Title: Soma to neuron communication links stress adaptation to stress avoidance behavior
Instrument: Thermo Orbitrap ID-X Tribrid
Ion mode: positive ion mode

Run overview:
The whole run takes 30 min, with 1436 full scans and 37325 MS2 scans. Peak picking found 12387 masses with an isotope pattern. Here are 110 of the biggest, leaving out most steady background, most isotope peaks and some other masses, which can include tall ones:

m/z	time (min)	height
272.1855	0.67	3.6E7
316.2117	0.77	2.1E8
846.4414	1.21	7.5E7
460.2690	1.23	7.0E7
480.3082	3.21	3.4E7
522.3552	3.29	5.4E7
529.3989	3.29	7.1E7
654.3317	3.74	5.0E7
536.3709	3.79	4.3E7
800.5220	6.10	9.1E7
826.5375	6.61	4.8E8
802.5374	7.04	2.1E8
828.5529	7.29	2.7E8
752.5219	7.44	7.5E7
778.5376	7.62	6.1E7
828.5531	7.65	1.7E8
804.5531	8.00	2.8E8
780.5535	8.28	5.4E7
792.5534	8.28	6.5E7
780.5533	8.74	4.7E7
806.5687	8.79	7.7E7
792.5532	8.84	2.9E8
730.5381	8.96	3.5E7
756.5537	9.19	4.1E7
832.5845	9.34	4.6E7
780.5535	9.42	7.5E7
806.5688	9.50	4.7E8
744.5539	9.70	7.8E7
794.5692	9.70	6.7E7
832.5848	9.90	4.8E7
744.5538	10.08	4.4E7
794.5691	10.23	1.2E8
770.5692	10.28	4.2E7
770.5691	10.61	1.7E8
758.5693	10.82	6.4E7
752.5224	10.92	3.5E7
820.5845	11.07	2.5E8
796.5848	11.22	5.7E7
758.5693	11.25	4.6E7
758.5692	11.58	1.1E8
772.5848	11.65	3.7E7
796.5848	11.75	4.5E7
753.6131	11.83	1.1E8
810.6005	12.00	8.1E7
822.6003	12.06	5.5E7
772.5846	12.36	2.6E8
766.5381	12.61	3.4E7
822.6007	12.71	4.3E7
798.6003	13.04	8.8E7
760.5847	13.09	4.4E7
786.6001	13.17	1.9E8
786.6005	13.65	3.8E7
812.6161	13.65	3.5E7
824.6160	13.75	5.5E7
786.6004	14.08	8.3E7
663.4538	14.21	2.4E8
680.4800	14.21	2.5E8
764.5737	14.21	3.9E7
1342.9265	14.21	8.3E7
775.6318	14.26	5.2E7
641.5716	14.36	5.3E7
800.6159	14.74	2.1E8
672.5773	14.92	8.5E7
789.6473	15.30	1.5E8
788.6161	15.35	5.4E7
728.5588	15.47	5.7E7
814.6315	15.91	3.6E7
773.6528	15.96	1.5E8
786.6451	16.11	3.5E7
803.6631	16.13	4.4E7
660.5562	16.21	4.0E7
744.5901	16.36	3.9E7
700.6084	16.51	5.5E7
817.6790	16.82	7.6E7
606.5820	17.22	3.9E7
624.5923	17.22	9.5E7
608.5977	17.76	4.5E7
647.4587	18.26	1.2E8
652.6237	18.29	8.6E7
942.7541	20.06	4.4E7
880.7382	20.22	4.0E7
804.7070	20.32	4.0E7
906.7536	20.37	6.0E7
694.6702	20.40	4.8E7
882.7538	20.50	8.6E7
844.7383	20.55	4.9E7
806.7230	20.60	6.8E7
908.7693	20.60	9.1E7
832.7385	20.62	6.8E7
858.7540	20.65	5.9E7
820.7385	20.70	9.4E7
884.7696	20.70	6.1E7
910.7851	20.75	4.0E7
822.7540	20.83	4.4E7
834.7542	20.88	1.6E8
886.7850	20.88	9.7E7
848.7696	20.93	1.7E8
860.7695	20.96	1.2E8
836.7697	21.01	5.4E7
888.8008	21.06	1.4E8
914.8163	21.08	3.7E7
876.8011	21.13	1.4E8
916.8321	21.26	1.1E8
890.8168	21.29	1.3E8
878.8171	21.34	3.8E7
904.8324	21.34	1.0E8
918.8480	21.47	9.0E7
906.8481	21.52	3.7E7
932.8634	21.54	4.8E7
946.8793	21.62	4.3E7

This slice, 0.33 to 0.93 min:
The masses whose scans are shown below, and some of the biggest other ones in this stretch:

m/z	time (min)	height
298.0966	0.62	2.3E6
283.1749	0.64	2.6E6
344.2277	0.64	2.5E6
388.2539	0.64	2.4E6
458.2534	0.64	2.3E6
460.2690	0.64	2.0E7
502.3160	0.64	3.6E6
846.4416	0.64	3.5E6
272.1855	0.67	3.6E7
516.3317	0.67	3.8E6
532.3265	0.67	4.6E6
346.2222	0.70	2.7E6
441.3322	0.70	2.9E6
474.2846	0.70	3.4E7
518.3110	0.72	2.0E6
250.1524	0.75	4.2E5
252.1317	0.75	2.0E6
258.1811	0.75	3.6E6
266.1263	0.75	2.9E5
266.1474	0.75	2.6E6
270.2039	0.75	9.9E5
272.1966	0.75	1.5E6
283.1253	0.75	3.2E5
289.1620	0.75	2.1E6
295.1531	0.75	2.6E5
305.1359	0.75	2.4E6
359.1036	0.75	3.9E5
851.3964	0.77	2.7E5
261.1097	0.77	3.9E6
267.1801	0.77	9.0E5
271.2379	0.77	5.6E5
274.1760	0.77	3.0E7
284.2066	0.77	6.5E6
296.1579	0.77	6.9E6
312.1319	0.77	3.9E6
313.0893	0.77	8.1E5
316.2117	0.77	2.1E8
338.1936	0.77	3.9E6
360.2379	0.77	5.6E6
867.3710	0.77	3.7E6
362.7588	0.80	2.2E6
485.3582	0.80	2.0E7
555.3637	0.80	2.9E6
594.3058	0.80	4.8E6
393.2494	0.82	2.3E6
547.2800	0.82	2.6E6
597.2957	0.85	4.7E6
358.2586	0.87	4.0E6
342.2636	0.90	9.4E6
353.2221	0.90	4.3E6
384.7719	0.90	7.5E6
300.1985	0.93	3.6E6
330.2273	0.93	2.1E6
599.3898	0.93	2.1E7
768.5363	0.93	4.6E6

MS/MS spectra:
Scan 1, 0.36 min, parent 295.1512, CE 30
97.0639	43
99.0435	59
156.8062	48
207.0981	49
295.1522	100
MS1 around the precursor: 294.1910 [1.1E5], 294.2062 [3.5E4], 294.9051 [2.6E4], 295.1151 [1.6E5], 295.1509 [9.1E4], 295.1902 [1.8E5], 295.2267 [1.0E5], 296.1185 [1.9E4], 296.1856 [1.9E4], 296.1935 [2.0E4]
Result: Ion C14H24NaO5+, likely [M+Na]+ of C14H24O5; structure open. Another ion of the same compound would help confirm this. The spectrum may be mixed.
Fragment ions: 295.1522 C14H24NaO5+ precursor | 207.0981 C10H16NaO3+ loss of C4H8O2 | 99.0435 C5H7O2+ | 97.0639 C6H9O+

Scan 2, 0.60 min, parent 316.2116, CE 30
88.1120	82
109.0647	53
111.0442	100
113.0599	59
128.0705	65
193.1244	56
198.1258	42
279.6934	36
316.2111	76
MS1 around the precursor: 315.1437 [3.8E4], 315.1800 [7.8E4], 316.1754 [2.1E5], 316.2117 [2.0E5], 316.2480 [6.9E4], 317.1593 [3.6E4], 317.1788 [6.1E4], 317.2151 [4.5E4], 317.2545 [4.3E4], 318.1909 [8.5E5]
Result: Ion formula C16H30NO5+; adduct and structure open. A better scan would help confirm this. The spectrum may be mixed.
Fragment ions: 316.2111 C16H30NO5+ precursor | 128.0705 C6H10NO2+ | 113.0599 C6H9O2+ | 111.0442 C6H7O2+ | 109.0647 C7H9O+ | 88.1120 C5H14N+
Candidates for C16H26O5 [M+NH4]+, with the chance of each: Artemether, COC1OC2OC3(C)CCC4C(C)CCC(C1C)C24OO3: 28% | something else: 72%

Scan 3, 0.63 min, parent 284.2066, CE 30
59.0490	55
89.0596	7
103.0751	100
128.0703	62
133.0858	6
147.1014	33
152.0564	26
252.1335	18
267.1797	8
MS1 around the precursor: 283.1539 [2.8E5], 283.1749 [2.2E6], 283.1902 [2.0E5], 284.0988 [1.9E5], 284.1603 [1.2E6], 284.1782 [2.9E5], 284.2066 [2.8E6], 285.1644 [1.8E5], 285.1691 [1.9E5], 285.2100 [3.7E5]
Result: Ion formula C12H30NO6+; adduct and structure open. Likely class: Organooxygen compounds.
Fragment ions: 267.1797 C12H27O6+ loss of NH3 | 147.1014 C7H15O3+ | 133.0858 C6H13O3+ | 103.0751 C5H11O2+ | 89.0596 C4H9O2+ | 59.0490 C3H7O+

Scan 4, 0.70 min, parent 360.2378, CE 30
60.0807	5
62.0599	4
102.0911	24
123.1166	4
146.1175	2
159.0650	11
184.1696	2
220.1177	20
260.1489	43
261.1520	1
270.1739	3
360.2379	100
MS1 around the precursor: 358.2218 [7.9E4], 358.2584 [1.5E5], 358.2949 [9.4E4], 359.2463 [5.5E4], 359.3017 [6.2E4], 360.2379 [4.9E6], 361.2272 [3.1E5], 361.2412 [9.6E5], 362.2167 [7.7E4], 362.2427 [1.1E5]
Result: Ion C18H34NO6+, likely [M+H]+ of C18H33NO6; structure open. Likely class: Fatty Acyls.
Fragment ions: 360.2379 C18H34NO6+ precursor | 260.1489 C12H22NO5+ | 220.1177 C9H18NO5+ | 184.1696 C11H22NO+ | 159.0650 C7H11O4+ | 123.1166 C9H15+ | 102.0911 C5H12NO+ | 62.0599 C2H8NO+ | 60.0807 C3H10N+
Candidates for C18H33NO6 [M+H]+, with the chance of each: COC(=O)CCC(=O)OCCOCCN1C(C)(C)CC(O)CC1(C)C (in silico): 13% | COC(=O)CCC(=O)OC1CC(C)(C)N(OCC(C)(C)O)C(C)(C)C1: 7% | something else: 80%

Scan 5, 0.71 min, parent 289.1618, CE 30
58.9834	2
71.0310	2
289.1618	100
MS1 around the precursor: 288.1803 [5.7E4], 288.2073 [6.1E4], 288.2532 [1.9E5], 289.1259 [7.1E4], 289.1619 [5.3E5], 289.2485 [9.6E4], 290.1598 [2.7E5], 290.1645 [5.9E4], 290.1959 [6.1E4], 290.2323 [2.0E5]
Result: Appears at about the same time as scan 3, and the two masses fit one molecule, C12H26O6, as [M+NH4]+ there and [M+Na]+ here. The ion is then C12H26NaO6+.

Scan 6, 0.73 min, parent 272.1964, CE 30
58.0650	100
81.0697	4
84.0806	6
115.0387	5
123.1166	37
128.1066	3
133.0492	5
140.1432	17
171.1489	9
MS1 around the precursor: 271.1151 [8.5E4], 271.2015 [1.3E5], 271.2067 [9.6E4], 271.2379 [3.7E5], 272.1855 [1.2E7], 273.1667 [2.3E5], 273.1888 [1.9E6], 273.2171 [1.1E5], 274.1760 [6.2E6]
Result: Ranked ion formulas (unconfirmed): C13H26N3O3+ 0.72. The first would be C13H25N3O3 as [M+H]+. Under C13H26N3O3+: fragment formulas: 171.1489 C9H19N2O+, 140.1432 C9H18N+, 123.1166 C9H15+, 115.0387 C5H7O3+, 84.0806 C5H10N+, 58.0650 C3H8N+. The spectrum may be mixed.

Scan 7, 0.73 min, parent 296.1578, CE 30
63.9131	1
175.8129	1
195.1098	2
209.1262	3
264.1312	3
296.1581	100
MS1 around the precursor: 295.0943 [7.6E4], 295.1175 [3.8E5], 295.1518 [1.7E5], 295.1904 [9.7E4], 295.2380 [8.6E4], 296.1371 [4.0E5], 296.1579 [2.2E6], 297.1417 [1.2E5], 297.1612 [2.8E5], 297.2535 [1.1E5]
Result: Tentative composition C12H23N3NaO4+.
Fragment ions: 296.1581 C12H23N3NaO4+ precursor | 264.1312 C11H19N3NaO3+ loss of CH4O | 209.1262 C9H18N2NaO2+ loss of C3H5NO2 | 195.1098 C8H16N2NaO2+

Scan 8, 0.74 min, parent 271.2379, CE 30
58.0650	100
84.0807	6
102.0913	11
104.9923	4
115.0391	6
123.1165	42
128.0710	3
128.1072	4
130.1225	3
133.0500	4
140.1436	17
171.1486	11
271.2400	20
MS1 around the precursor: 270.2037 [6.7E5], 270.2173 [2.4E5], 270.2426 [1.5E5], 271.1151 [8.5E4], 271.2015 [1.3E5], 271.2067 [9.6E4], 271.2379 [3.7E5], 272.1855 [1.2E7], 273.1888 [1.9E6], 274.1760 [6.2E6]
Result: Ion C15H31N2O2+, likely [M+H]+ of C15H30N2O2; structure open.
Fragment ions: 271.2400 C15H31N2O2+ precursor | 171.1486 C9H19N2O+ | 140.1436 C9H18N+ | 123.1165 C9H15+ | 102.0913 C5H12NO+ | 84.0807 C5H10N+ | 58.0650 C3H8N+

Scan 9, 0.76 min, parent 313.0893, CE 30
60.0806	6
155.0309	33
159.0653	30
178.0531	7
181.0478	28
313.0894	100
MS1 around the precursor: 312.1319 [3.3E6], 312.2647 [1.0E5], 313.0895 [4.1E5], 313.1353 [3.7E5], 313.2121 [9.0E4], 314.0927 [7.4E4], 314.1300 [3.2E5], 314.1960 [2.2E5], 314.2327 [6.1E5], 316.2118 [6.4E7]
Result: Ion C12H18NaO8+, likely [M+Na]+ of C12H18O8; structure open.
Fragment ions: 313.0894 C12H18NaO8+ precursor | 159.0653 C7H11O4+ | 155.0309 C5H8NaO4+
Candidates for C12H18O8 [M+Na]+, with the chance of each: COC(=O)CCC(=O)OCCOC(=O)CCC(=O)OC: 16% | 2-(2-acetyloxypropanoyloxy)ethyl 2-acetyloxypropanoate, CC(=O)OC(C)C(=O)OCCOC(=O)C(C)OC(C)=O: 14% | 5-[2-(4-carboxybutanoyloxy)ethoxy]-5-oxopentanoic acid, O=C(O)CCCC(=O)OCCOC(=O)CCCC(=O)O: 7% | 2,3-diacetyloxypropyl 2-acetyloxypropanoate, CC(=O)OCC(COC(=O)C(C)OC(C)=O)OC(C)=O: 4% | something else: 59%

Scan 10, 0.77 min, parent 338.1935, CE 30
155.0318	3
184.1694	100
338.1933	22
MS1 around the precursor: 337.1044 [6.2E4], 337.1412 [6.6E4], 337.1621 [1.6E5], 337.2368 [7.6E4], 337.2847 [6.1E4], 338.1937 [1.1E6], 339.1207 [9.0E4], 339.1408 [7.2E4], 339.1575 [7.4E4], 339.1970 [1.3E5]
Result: [M+Na]+ of C16H29NO5; a weak lead is COC(=O)CCC(=O)OCCN1C(C)(C)CC(O)CC1(C)C or something close to it. Another ion of the same compound would help confirm this.
Fragment ions: 338.1933 C16H29NNaO5+ precursor | 184.1694 C11H22NO+

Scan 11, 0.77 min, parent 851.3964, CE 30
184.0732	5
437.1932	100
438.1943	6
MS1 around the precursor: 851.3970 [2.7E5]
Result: Tentative composition C48H60NaO12+.
Fragment ions: 437.1932 C24H30NaO6+

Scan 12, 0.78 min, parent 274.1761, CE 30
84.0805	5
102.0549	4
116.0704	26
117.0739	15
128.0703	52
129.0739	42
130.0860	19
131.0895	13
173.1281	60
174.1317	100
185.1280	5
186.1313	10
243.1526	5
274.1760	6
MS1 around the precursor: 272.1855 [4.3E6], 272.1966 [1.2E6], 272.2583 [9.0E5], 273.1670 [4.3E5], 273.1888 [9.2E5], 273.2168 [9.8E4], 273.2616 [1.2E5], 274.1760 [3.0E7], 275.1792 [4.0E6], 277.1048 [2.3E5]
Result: Comes out with scan 7, and together they fit one molecule, C12H23N3O4, as [M+Na]+ there and [M+H]+ here. So this ion is probably C12H24N3O4+.

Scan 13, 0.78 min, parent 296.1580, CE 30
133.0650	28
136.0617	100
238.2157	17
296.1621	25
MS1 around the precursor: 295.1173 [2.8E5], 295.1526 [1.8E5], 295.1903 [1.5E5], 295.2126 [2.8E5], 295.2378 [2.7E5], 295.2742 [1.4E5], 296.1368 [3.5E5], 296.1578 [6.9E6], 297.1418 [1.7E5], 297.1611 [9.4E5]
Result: Tentative composition C12H23N3NaO4+. Another ion of the same compound would help confirm this.

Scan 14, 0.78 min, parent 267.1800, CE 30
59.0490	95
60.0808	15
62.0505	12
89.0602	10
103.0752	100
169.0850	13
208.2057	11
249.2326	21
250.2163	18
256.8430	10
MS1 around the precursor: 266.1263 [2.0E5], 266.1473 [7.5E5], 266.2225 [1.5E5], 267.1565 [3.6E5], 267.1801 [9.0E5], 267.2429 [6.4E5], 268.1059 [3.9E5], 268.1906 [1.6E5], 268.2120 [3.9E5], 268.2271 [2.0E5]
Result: Comes out with scan 3, and together they fit one molecule, C12H26O6, as [M+NH4]+ there and [M+H]+ here. The ion is then C12H27O6+.
Fragment ions: 169.0850 C9H13O3+ | 103.0752 C5H11O2+ | 89.0602 C4H9O2+ | 59.0490 C3H7O+

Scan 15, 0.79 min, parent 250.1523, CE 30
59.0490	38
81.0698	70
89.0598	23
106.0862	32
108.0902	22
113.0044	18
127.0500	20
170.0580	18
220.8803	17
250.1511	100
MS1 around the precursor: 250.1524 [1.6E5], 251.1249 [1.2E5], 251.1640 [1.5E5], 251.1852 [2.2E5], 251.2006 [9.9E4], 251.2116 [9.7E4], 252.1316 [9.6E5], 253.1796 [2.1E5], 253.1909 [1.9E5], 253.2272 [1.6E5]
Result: Low-mass fragments fit 127.0500 C5H7N2O2+, 106.0862 C4H12NO2+, 89.0598 C4H9O2+, 81.0698 C6H9+, 59.0490 C3H7O+. Possible markers: 89.0598 (polyethylene glycol unit).

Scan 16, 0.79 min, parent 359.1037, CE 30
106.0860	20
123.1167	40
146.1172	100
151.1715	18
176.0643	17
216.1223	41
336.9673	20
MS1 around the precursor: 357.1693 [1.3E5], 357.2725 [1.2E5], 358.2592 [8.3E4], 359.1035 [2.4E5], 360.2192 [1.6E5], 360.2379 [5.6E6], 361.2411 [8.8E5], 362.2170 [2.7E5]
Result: Ranked ion formulas (unconfirmed): C11H24N2O7PS+ 0.51. Under C11H24N2O7PS+: fragment formulas: 216.1223 C10H18NO4+, 146.1172 C7H16NO2+, 123.1167 C9H15+, 106.0860 C4H12NO2+.

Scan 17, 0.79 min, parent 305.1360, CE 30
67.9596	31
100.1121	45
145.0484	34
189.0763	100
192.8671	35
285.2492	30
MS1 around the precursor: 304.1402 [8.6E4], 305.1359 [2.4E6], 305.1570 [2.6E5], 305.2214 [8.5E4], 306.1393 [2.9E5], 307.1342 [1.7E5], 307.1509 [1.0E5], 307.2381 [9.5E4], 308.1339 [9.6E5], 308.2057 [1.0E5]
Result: Elutes with scan 14, and together they fit one molecule, C12H26O6, as [M+H]+ there and [M+K]+ here. The ion is then C12H26KO6+.

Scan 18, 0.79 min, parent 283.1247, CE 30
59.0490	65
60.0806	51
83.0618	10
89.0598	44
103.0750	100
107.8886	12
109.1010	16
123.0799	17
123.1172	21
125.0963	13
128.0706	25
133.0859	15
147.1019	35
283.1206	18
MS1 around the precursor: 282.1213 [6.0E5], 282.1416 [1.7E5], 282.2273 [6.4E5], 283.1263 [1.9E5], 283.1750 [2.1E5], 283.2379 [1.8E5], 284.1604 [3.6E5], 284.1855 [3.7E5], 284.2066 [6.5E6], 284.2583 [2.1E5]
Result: Ranked ion formulas (unconfirmed): C8H19N4O7+ 0.69. The first would be C8H18N4O7 as [M+H]+. Under C8H19N4O7+: assigned product ions: 133.0859 C6H13O3+, 128.0706 C6H10NO2+, 103.0750 C5H11O2+, 89.0598 C4H9O2+, 60.0806 C3H10N+, 59.0490 C3H7O+. The spectrum may be mixed.

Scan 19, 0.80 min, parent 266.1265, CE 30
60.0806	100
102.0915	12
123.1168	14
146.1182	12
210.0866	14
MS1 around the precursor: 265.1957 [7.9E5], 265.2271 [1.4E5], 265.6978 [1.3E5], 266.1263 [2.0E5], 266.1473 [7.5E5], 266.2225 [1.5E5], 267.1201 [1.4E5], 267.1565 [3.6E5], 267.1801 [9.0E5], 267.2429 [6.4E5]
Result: Low-mass fragments fit 123.1168 C9H15+, 102.0915 C5H12NO+, 60.0806 C3H10N+. The spectrum may be mixed.

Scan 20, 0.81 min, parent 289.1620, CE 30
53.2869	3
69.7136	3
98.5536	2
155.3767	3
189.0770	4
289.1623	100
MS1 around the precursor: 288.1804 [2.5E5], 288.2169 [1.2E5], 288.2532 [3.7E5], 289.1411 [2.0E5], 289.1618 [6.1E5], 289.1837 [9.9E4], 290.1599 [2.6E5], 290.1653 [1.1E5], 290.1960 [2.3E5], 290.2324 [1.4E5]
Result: Elutes with scan 14, and together they fit one molecule, C12H26O6, as [M+H]+ there and [M+Na]+ here. So this ion is probably C12H26NaO6+.

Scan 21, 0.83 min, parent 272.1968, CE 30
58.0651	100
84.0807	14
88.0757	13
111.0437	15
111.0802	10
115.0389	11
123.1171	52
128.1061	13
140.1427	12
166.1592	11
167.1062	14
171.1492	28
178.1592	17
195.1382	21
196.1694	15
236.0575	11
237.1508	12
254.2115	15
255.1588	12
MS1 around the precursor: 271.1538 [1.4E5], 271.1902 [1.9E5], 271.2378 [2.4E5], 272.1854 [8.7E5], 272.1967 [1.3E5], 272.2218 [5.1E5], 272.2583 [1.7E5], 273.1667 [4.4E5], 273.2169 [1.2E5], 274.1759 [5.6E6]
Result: Low-mass fragments fit 171.1492 C9H19N2O+, 166.1592 C11H20N+, 140.1427 C9H18N+, 123.1171 C9H15+, 115.0389 C5H7O3+, 111.0802 C7H11O+, 111.0437 C6H7O2+, 88.0757 C4H10NO+, 84.0807 C5H10N+, 58.0651 C3H8N+. The spectrum may be mixed.

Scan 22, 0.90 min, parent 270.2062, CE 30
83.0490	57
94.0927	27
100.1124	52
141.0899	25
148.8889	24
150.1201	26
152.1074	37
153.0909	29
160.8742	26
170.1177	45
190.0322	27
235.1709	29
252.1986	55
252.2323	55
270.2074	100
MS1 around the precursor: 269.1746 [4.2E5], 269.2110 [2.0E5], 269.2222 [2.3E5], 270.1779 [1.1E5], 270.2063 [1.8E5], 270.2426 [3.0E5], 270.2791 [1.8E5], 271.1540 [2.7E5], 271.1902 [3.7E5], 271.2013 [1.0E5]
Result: Tentative composition C15H28NO3+. A better scan would help confirm this. The spectrum may be mixed.

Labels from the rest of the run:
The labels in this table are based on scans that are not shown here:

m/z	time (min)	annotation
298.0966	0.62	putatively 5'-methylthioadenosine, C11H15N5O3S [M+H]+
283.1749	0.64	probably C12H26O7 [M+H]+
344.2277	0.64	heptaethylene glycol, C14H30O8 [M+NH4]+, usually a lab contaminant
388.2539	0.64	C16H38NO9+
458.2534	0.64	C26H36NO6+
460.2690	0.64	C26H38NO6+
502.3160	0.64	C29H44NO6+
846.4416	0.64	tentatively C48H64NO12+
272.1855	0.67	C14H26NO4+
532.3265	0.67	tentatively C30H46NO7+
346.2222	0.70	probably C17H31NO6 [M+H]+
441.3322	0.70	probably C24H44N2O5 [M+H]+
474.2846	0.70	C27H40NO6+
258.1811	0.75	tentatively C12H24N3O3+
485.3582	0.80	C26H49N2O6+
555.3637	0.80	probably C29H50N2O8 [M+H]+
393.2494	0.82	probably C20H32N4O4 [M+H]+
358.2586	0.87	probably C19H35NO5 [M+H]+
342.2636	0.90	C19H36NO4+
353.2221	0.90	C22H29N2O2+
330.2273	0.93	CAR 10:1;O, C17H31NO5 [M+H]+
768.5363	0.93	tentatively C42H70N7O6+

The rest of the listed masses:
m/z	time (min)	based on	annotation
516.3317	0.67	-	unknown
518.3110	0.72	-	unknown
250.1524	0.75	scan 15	unknown
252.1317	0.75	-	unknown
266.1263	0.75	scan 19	unknown
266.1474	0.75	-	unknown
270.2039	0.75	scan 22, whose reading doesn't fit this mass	unknown
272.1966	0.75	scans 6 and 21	unknown
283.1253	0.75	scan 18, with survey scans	probably an isotope peak of 282.1213
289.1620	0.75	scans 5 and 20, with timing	probably [M+Na]+ of the molecule that gives 267.1801 (C12H26O6)
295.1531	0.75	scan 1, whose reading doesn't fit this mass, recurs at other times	unknown (perhaps background, or a peak's tail)
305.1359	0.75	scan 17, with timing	probably [M+K]+ of the molecule that gives 267.1801 (C12H26O6)
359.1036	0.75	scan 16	unknown
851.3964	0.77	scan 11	tentatively C48H60NaO12+
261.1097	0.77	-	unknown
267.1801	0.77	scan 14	probably C12H26O6 [M+H]+
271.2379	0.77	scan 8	probably C15H30N2O2 [M+H]+
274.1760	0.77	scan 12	tentatively C12H24N3O4+, which with 296.1579 and 312.1319 fits [M+H]+ of C12H23N3O4
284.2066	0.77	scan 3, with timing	probably [M+NH4]+ of the molecule that gives 267.1801 (C12H26O6)
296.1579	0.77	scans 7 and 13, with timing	probably [M+Na]+ of the molecule that gives 274.1760 (tentatively C12H23N3O4)
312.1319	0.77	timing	probably [M+K]+ of the molecule that gives 274.1760 (tentatively C12H23N3O4)
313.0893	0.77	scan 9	probably C12H18O8 [M+Na]+
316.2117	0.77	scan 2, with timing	probably [M+H]+ of the molecule that gives 338.1936 (tentatively COC(=O)CCC(=O)OCCN1C(C)(C)CC(O)CC1(C)C or an isomer), usually a lab contaminant
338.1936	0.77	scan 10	tentatively COC(=O)CCC(=O)OCCN1C(C)(C)CC(O)CC1(C)C or an isomer, C16H29NO5 [M+Na]+, usually a lab contaminant
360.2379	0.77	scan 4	probably C18H33NO6 [M+H]+
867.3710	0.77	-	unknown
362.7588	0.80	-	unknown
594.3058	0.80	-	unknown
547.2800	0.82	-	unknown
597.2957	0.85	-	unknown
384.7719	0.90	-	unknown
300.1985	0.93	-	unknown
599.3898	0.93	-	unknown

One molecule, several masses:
- At 0.77 min, 2 masses probably come from one molecule, tentatively COC(=O)CCC(=O)OCCN1C(C)(C)CC(O)CC1(C)C or an isomer (C16H29NO5), usually a lab contaminant: 338.1936 [M+Na]+ and 316.2117 [M+H]+.
- At 0.77 min, 4 masses probably come from one molecule, C12H26O6: 267.1801 [M+H]+, 289.1620 [M+Na]+, 284.2066 [M+NH4]+ and 305.1359 [M+K]+.
- At 0.77 min, 3 masses probably come from one molecule, C12H23N3O4: 274.1760 [M+H]+, 296.1579 [M+Na]+ and 312.1319 [M+K]+.